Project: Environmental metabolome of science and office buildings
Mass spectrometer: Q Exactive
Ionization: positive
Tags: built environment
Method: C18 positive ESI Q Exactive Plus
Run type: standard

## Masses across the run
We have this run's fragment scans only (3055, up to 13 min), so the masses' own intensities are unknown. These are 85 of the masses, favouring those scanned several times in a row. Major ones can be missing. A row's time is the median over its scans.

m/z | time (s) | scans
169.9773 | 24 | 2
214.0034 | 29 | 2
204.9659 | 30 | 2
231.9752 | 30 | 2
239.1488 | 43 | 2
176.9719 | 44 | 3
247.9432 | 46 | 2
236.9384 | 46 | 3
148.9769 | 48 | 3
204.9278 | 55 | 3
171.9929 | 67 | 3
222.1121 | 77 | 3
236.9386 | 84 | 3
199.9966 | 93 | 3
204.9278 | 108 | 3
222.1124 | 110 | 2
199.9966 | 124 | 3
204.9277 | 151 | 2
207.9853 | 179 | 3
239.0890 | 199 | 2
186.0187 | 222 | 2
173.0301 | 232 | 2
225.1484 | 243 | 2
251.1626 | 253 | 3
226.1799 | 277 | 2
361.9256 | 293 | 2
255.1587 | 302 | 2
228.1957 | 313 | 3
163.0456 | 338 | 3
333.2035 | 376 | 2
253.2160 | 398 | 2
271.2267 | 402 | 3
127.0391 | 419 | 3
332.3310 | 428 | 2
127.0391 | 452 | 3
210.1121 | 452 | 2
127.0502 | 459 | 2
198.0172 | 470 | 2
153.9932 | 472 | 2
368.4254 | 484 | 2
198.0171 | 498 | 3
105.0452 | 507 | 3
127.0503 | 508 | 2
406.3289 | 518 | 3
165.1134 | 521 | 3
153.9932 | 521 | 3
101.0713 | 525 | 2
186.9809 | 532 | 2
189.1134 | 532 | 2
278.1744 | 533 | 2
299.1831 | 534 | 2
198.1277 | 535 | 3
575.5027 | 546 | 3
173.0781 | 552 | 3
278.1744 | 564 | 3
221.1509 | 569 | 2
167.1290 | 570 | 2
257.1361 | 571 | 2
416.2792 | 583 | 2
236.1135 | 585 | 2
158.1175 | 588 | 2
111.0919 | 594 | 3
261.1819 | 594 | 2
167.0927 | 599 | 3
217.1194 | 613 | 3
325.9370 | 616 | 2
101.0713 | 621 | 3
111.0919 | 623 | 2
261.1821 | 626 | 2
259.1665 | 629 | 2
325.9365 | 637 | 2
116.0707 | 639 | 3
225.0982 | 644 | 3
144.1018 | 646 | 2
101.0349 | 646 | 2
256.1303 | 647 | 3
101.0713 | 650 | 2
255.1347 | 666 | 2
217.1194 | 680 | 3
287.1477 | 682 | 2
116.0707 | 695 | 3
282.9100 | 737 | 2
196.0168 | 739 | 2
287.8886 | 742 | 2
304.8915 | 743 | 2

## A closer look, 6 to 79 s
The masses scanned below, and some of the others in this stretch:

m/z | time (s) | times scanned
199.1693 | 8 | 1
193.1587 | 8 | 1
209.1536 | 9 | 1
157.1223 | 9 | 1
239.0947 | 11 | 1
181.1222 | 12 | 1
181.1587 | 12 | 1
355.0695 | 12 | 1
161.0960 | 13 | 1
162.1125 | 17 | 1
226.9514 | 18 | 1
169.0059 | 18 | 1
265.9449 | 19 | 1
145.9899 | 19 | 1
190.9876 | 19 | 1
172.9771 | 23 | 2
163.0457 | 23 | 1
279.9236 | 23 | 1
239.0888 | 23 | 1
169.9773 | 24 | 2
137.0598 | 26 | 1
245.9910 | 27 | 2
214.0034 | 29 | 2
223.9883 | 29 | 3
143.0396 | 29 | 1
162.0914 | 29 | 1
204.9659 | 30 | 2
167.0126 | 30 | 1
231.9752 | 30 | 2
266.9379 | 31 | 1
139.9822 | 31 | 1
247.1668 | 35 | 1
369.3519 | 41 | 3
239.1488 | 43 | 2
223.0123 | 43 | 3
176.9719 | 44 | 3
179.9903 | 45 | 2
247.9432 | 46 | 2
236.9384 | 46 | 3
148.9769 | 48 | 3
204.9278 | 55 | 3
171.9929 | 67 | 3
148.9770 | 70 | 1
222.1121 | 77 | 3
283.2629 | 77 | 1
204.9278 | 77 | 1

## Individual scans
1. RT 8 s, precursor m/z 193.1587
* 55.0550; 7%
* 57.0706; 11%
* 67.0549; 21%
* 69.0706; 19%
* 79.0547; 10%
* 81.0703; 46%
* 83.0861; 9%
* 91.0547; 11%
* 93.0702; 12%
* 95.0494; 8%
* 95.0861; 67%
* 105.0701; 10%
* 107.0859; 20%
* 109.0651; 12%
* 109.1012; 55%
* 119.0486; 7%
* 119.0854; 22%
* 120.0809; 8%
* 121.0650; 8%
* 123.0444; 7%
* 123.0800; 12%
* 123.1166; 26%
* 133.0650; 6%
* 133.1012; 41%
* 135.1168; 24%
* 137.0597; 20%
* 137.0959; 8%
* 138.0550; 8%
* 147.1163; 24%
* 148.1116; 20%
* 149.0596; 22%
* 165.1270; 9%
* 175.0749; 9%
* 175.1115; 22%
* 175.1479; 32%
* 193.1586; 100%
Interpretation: Formula candidates: C13H21O+ 0.95. If C13H21O+: assigned ions: 175.1479 C13H19+, 165.1270 C11H17O+, 147.1163 C11H15+, 137.0959 C9H13O+, 135.1168 C10H15+, 133.1012 C10H13+, 123.1166 C9H15+, 123.0800 C8H11O+, 121.0650 C8H9O+, 119.0854 C9H11+, 109.1012 C8H13+, 109.0651 C7H9O+, 107.0859 C8H11+, 105.0701 C8H9+, 95.0861 C7H11+, 95.0494 C6H7O+, 93.0702 C7H9+, 91.0547 C7H7+, 83.0861 C6H11+, 81.0703 C6H9+, 79.0547 C6H7+, 69.0706 C5H9+, 67.0549 C5H7+, 57.0706 C4H9+, 55.0550 C4H7+. Neutral losses: H2O to 175.1479, C2H4 to 165.1270, C2H6O to 147.1163, C4H8 to 137.0959.

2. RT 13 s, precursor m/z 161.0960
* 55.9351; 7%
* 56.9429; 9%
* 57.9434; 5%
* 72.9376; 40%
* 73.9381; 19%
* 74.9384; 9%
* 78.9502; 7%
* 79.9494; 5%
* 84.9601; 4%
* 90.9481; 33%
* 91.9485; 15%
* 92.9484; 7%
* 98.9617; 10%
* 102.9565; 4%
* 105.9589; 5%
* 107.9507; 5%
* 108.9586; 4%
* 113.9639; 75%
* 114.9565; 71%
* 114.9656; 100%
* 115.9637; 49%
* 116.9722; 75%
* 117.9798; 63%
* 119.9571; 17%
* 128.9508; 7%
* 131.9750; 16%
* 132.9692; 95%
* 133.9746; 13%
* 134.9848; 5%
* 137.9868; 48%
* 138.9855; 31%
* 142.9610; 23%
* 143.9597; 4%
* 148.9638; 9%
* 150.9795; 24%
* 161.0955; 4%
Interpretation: Ion formula C11H13O+; adduct and structure open. This scan alone may not settle the call. Some main peaks are unassigned, so the spectrum may be mixed.

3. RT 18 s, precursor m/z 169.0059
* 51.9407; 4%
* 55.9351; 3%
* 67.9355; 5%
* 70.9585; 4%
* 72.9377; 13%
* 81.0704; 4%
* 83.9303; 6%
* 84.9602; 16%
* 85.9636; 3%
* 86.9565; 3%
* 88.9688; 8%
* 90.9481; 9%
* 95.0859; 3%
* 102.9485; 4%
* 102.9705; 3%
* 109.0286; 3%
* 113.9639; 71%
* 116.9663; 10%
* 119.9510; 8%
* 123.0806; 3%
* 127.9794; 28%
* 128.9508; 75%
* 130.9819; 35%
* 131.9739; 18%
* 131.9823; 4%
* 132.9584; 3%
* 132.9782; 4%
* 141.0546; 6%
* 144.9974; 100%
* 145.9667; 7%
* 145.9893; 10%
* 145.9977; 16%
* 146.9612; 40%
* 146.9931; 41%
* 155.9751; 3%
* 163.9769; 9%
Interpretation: Likely inorganic or metal-containing ion. Confidence 0.80.

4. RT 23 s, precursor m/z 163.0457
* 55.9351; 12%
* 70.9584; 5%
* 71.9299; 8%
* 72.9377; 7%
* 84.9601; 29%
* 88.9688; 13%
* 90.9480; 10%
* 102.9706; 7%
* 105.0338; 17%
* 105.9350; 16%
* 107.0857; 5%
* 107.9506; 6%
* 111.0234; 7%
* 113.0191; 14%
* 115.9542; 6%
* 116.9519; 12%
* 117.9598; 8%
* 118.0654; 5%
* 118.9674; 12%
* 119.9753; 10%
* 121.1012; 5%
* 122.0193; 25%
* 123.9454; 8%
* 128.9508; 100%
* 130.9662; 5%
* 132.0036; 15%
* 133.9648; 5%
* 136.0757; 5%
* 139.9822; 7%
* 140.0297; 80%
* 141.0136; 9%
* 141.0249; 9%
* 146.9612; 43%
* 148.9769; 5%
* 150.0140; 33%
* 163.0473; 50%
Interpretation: Neutral losses: CH5N to 132.0036.

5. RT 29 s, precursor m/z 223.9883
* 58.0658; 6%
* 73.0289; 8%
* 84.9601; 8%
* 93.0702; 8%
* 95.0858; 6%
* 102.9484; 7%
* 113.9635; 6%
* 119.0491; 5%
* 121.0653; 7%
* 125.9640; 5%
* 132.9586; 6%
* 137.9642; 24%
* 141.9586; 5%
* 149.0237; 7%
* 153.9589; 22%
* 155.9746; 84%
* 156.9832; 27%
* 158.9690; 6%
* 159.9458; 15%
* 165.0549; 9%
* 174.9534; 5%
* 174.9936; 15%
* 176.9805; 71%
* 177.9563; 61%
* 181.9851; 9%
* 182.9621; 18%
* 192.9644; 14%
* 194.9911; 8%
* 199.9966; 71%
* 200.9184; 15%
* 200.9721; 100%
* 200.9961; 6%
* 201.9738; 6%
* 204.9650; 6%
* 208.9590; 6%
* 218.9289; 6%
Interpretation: Likely inorganic or metal-containing ion. Confidence 0.80.

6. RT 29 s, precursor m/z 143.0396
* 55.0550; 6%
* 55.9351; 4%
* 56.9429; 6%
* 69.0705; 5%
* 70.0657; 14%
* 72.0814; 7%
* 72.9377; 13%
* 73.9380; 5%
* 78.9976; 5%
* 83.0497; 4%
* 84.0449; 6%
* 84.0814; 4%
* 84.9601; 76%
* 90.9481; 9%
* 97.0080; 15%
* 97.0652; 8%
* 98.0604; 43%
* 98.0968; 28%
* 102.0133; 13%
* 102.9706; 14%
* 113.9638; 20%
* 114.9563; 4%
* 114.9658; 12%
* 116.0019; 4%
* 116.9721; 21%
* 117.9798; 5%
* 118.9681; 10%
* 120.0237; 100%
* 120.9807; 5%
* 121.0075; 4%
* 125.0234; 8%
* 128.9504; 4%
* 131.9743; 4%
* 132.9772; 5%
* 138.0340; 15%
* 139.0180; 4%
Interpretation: By mass alone: 98.0604 C5H8NO+, 97.0652 C6H9O+, 84.0449 C4H6NO+, 70.0657 C4H8N+, 55.0550 C4H7+.

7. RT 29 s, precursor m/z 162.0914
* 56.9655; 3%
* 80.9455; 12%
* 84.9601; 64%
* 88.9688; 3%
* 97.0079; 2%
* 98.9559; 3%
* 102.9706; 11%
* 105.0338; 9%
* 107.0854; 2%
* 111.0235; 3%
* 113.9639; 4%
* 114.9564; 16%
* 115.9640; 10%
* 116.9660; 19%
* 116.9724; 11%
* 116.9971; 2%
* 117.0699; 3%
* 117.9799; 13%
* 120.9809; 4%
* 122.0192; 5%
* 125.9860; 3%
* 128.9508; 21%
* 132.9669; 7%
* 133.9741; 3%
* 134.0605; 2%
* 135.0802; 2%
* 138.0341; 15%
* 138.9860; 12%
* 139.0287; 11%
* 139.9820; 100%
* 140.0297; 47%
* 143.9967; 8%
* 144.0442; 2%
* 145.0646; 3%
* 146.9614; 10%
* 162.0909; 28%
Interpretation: Ion formula C10H12NO+; adduct and structure open. This scan alone may not settle the call. Some main peaks are unassigned, so the spectrum may be mixed.

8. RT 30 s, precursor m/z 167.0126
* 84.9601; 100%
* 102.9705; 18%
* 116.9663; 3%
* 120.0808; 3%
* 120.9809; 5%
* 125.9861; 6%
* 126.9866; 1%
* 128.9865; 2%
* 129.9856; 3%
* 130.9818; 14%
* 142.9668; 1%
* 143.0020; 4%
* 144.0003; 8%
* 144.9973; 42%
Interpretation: Likely inorganic or metal-containing ion. Confidence 0.80.

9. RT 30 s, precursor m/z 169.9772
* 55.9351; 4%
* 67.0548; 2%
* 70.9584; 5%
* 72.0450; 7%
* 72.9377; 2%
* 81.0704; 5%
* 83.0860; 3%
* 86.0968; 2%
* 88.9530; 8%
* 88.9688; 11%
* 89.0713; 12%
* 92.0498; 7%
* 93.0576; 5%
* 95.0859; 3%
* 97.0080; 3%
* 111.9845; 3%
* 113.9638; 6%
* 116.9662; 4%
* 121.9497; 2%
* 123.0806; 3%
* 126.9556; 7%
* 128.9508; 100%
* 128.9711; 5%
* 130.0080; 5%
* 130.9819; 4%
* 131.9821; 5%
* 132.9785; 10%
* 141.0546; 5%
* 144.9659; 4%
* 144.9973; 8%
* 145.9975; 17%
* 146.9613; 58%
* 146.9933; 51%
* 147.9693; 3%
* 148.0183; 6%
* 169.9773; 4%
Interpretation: Reads as iron adduct ion (FeC4H6N2O2+). Confidence 0.95.

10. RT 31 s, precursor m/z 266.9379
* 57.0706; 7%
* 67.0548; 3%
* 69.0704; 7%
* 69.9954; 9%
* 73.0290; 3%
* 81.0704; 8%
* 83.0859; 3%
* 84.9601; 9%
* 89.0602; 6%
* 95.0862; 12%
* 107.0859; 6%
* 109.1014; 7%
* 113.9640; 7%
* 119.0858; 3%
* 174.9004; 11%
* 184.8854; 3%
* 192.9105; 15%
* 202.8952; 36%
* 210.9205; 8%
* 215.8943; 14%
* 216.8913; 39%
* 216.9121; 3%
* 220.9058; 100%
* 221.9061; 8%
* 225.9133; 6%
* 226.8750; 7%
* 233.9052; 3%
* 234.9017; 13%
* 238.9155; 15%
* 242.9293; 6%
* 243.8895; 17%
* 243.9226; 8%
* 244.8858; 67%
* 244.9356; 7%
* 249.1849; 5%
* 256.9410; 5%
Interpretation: Likely inorganic or metal-containing ion. Confidence 0.80.

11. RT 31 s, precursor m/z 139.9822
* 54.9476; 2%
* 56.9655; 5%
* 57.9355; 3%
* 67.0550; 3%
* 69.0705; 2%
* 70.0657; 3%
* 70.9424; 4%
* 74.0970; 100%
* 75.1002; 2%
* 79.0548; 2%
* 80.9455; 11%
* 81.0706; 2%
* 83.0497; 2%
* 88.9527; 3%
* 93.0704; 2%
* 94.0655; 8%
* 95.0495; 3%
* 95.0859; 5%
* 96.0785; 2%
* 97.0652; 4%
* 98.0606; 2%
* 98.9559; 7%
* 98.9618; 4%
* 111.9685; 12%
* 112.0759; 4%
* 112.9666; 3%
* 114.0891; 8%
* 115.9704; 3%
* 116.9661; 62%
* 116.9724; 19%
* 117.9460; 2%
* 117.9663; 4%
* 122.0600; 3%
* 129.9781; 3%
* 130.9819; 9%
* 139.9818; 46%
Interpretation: Likely inorganic or metal-containing ion. Confidence 0.80.

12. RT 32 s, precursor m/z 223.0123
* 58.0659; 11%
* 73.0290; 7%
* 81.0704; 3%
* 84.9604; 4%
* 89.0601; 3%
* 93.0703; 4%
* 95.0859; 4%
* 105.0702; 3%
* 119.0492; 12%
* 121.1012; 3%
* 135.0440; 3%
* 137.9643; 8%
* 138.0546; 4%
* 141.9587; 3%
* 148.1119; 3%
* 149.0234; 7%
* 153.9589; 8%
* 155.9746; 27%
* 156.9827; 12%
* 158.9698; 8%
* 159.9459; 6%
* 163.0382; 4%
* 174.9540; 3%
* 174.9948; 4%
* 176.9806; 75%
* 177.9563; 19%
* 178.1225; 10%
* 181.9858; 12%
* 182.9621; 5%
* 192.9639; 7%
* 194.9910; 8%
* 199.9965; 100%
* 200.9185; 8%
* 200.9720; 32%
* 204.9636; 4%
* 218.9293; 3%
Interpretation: By mass alone: 73.0290 C3H5O2+, 58.0659 C3H8N+.

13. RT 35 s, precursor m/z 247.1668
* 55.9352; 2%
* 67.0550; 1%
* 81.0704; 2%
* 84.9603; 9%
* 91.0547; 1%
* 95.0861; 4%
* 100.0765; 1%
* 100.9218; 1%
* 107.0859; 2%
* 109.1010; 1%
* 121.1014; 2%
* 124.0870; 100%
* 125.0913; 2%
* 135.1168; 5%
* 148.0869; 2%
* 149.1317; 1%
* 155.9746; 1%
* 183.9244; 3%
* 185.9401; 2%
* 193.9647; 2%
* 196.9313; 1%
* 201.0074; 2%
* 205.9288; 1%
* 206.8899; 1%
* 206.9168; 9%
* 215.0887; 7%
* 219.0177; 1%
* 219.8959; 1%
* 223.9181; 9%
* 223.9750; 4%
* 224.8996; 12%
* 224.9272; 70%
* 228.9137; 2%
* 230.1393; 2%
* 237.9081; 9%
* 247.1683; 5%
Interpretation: Best ion formula, uncertain: C12H19N6+. This scan alone may not settle the call. Confidence 0.84.
Fragment ions: 247.1683 C12H19N6+ precursor; 124.0870 C6H10N3+ (loss of C6H9N3); 95.0861 C7H11+ (loss of C5H8N6)

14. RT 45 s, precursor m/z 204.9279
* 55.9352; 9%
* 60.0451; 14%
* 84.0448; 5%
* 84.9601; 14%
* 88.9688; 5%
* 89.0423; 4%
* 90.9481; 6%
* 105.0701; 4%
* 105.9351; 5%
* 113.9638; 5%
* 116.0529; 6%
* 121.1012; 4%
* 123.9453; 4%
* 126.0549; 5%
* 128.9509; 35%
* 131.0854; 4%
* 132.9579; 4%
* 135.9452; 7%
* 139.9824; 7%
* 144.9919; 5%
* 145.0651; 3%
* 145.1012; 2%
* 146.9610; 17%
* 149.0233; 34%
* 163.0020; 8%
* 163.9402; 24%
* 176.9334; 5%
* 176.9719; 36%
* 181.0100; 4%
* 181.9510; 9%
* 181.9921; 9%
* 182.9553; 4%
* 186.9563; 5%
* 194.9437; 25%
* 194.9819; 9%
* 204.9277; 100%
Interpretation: Neutral losses: CO to 176.9334.

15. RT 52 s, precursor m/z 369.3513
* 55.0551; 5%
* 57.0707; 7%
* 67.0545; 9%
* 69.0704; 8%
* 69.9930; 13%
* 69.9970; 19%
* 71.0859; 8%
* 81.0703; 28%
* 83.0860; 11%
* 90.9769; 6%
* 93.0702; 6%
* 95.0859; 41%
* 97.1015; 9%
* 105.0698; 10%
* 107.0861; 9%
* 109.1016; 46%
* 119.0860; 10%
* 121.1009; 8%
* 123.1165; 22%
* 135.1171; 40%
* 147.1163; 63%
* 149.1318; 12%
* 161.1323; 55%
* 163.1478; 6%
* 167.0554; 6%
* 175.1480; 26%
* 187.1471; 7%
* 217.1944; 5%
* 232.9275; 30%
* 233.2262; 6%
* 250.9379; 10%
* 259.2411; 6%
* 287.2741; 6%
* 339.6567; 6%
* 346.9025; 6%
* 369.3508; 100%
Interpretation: Tentatively 5-beta-cholestan-3-beta,6-beta-diol, CC(C)CCCC(C)C1CCC2C3CC(O)C4CC(O)CCC4(C)C3CCC12C or a related isomer (C27H48O2, [M+H-2H2O]+). Confidence 0.66. Class: Steroids and steroid derivatives.
Fragment ions: 369.3508 C27H45+ precursor; 287.2741 C21H35+ (loss of C6H10); 233.2262 C17H29+ (loss of C10H16); 175.1480 C13H19+ (loss of C14H26); 163.1478 C12H19+; 161.1323 C12H17+; 149.1318 C11H17+; 147.1163 C11H15+; 135.1171 C10H15+; 123.1165 C9H15+; 121.1009 C9H13+; 119.0860 C9H11+; 109.1016 C8H13+; 107.0861 C8H11+; 105.0698 C8H9+; 97.1015 C7H13+; 95.0859 C7H11+; 93.0702 C7H9+; 83.0860 C6H11+; 81.0703 C6H9+; 71.0859 C5H11+; 69.0704 C5H9+; 67.0545 C5H7+; 57.0707 C4H9+; 55.0551 C4H7+

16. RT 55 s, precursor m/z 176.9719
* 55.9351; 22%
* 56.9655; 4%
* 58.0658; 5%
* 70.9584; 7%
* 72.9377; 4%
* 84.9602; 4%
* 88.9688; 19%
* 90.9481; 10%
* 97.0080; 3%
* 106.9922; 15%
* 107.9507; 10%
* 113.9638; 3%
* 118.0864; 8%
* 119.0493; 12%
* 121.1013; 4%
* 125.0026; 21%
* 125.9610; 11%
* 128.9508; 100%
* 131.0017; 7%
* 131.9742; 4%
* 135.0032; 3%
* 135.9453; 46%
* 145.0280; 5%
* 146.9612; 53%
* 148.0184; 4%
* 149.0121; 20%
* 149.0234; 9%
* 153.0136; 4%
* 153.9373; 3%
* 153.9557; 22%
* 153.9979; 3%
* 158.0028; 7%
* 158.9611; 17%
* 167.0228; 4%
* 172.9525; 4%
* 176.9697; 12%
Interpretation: Likely inorganic or metal-containing ion. Confidence 0.80.

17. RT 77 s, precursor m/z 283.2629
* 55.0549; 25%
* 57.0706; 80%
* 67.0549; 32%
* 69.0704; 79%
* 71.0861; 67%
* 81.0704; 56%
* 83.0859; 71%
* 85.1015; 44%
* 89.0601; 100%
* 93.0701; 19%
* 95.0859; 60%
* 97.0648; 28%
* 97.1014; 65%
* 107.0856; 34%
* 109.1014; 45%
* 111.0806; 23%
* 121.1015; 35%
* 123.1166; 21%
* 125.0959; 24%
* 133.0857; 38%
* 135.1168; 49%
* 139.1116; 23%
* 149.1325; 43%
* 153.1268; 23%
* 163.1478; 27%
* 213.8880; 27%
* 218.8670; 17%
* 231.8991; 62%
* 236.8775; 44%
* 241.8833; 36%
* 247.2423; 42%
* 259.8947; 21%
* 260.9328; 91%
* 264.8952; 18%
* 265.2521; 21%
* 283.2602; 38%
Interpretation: Ion C18H35O2+, likely [M+H]+ of C18H34O2; structure open. Confidence 0.71.
Fragment ions: 265.2521 C18H33O+ (loss of H2O); 247.2423 C18H31+ (loss of 2 H2O); 153.1268 C10H17O+ (loss of C8H18O); 149.1325 C11H17+; 139.1116 C9H15O+ (loss of C9H20O); 135.1168 C10H15+; 125.0959 C8H13O+ (loss of C10H22O); 123.1166 C9H15+ (loss of C9H20O2); 121.1015 C9H13+; 111.0806 C7H11O+ (loss of C11H24O); 109.1014 C8H13+ (loss of C10H22O2); 107.0856 C8H11+; 97.1014 C7H13+ (loss of C11H22O2); 97.0648 C6H9O+ (loss of C12H26O); 95.0859 C7H11+ (loss of C11H24O2); 93.0701 C7H9+; 85.1015 C6H13+ (loss of C12H22O2); 83.0859 C6H11+; 81.0704 C6H9+; 71.0861 C5H11+; 69.0704 C5H9+; 67.0549 C5H7+; 57.0706 C4H9+; 55.0549 C4H7+

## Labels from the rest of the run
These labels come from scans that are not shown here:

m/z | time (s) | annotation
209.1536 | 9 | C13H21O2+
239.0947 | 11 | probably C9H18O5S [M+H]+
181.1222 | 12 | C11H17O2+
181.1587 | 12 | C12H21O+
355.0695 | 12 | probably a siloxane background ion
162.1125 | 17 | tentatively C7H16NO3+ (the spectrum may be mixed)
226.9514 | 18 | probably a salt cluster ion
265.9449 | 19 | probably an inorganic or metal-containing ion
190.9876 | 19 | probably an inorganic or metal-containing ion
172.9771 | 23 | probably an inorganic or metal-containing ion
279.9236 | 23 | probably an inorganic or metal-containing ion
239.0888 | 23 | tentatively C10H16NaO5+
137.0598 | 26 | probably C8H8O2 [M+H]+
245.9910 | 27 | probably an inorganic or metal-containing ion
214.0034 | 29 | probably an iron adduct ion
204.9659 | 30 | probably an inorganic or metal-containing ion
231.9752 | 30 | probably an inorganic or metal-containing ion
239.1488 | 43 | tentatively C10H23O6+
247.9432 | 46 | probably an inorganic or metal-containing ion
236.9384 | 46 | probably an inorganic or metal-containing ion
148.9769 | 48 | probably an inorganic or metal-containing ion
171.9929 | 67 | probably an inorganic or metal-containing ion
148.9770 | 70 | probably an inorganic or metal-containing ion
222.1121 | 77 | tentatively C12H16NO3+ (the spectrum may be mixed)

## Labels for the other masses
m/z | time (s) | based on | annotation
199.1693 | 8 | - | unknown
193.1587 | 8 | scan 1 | unknown
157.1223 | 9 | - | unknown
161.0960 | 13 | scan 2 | probably C11H13O+ (the spectrum may be mixed)
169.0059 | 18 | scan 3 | probably an inorganic or metal-containing ion
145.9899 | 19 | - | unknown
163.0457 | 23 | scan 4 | unknown
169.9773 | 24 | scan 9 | probably an iron adduct ion
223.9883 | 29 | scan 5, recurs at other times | probably an inorganic or metal-containing ion (perhaps background, or a peak's tail)
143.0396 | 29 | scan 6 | unknown
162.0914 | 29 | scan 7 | probably C10H12NO+ (the spectrum may be mixed)
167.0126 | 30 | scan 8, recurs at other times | probably an inorganic or metal-containing ion (perhaps background, or a peak's tail)
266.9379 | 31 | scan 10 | probably an inorganic or metal-containing ion
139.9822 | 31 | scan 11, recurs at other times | probably an inorganic or metal-containing ion (perhaps background, or a peak's tail)
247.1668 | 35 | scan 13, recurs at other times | tentatively C12H19N6+ (perhaps background, or a peak's tail)
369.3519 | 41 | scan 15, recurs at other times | tentatively 5-beta-cholestan-3-beta,6-beta-diol or an isomer, C27H48O2 [M+H-2H2O]+ (perhaps background, or a peak's tail)
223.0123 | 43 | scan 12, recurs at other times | unknown (perhaps background, or a peak's tail)
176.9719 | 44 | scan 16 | probably an inorganic or metal-containing ion
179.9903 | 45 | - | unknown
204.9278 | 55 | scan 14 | unknown
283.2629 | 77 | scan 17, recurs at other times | probably C18H34O2 [M+H]+ (perhaps background, or a peak's tail)
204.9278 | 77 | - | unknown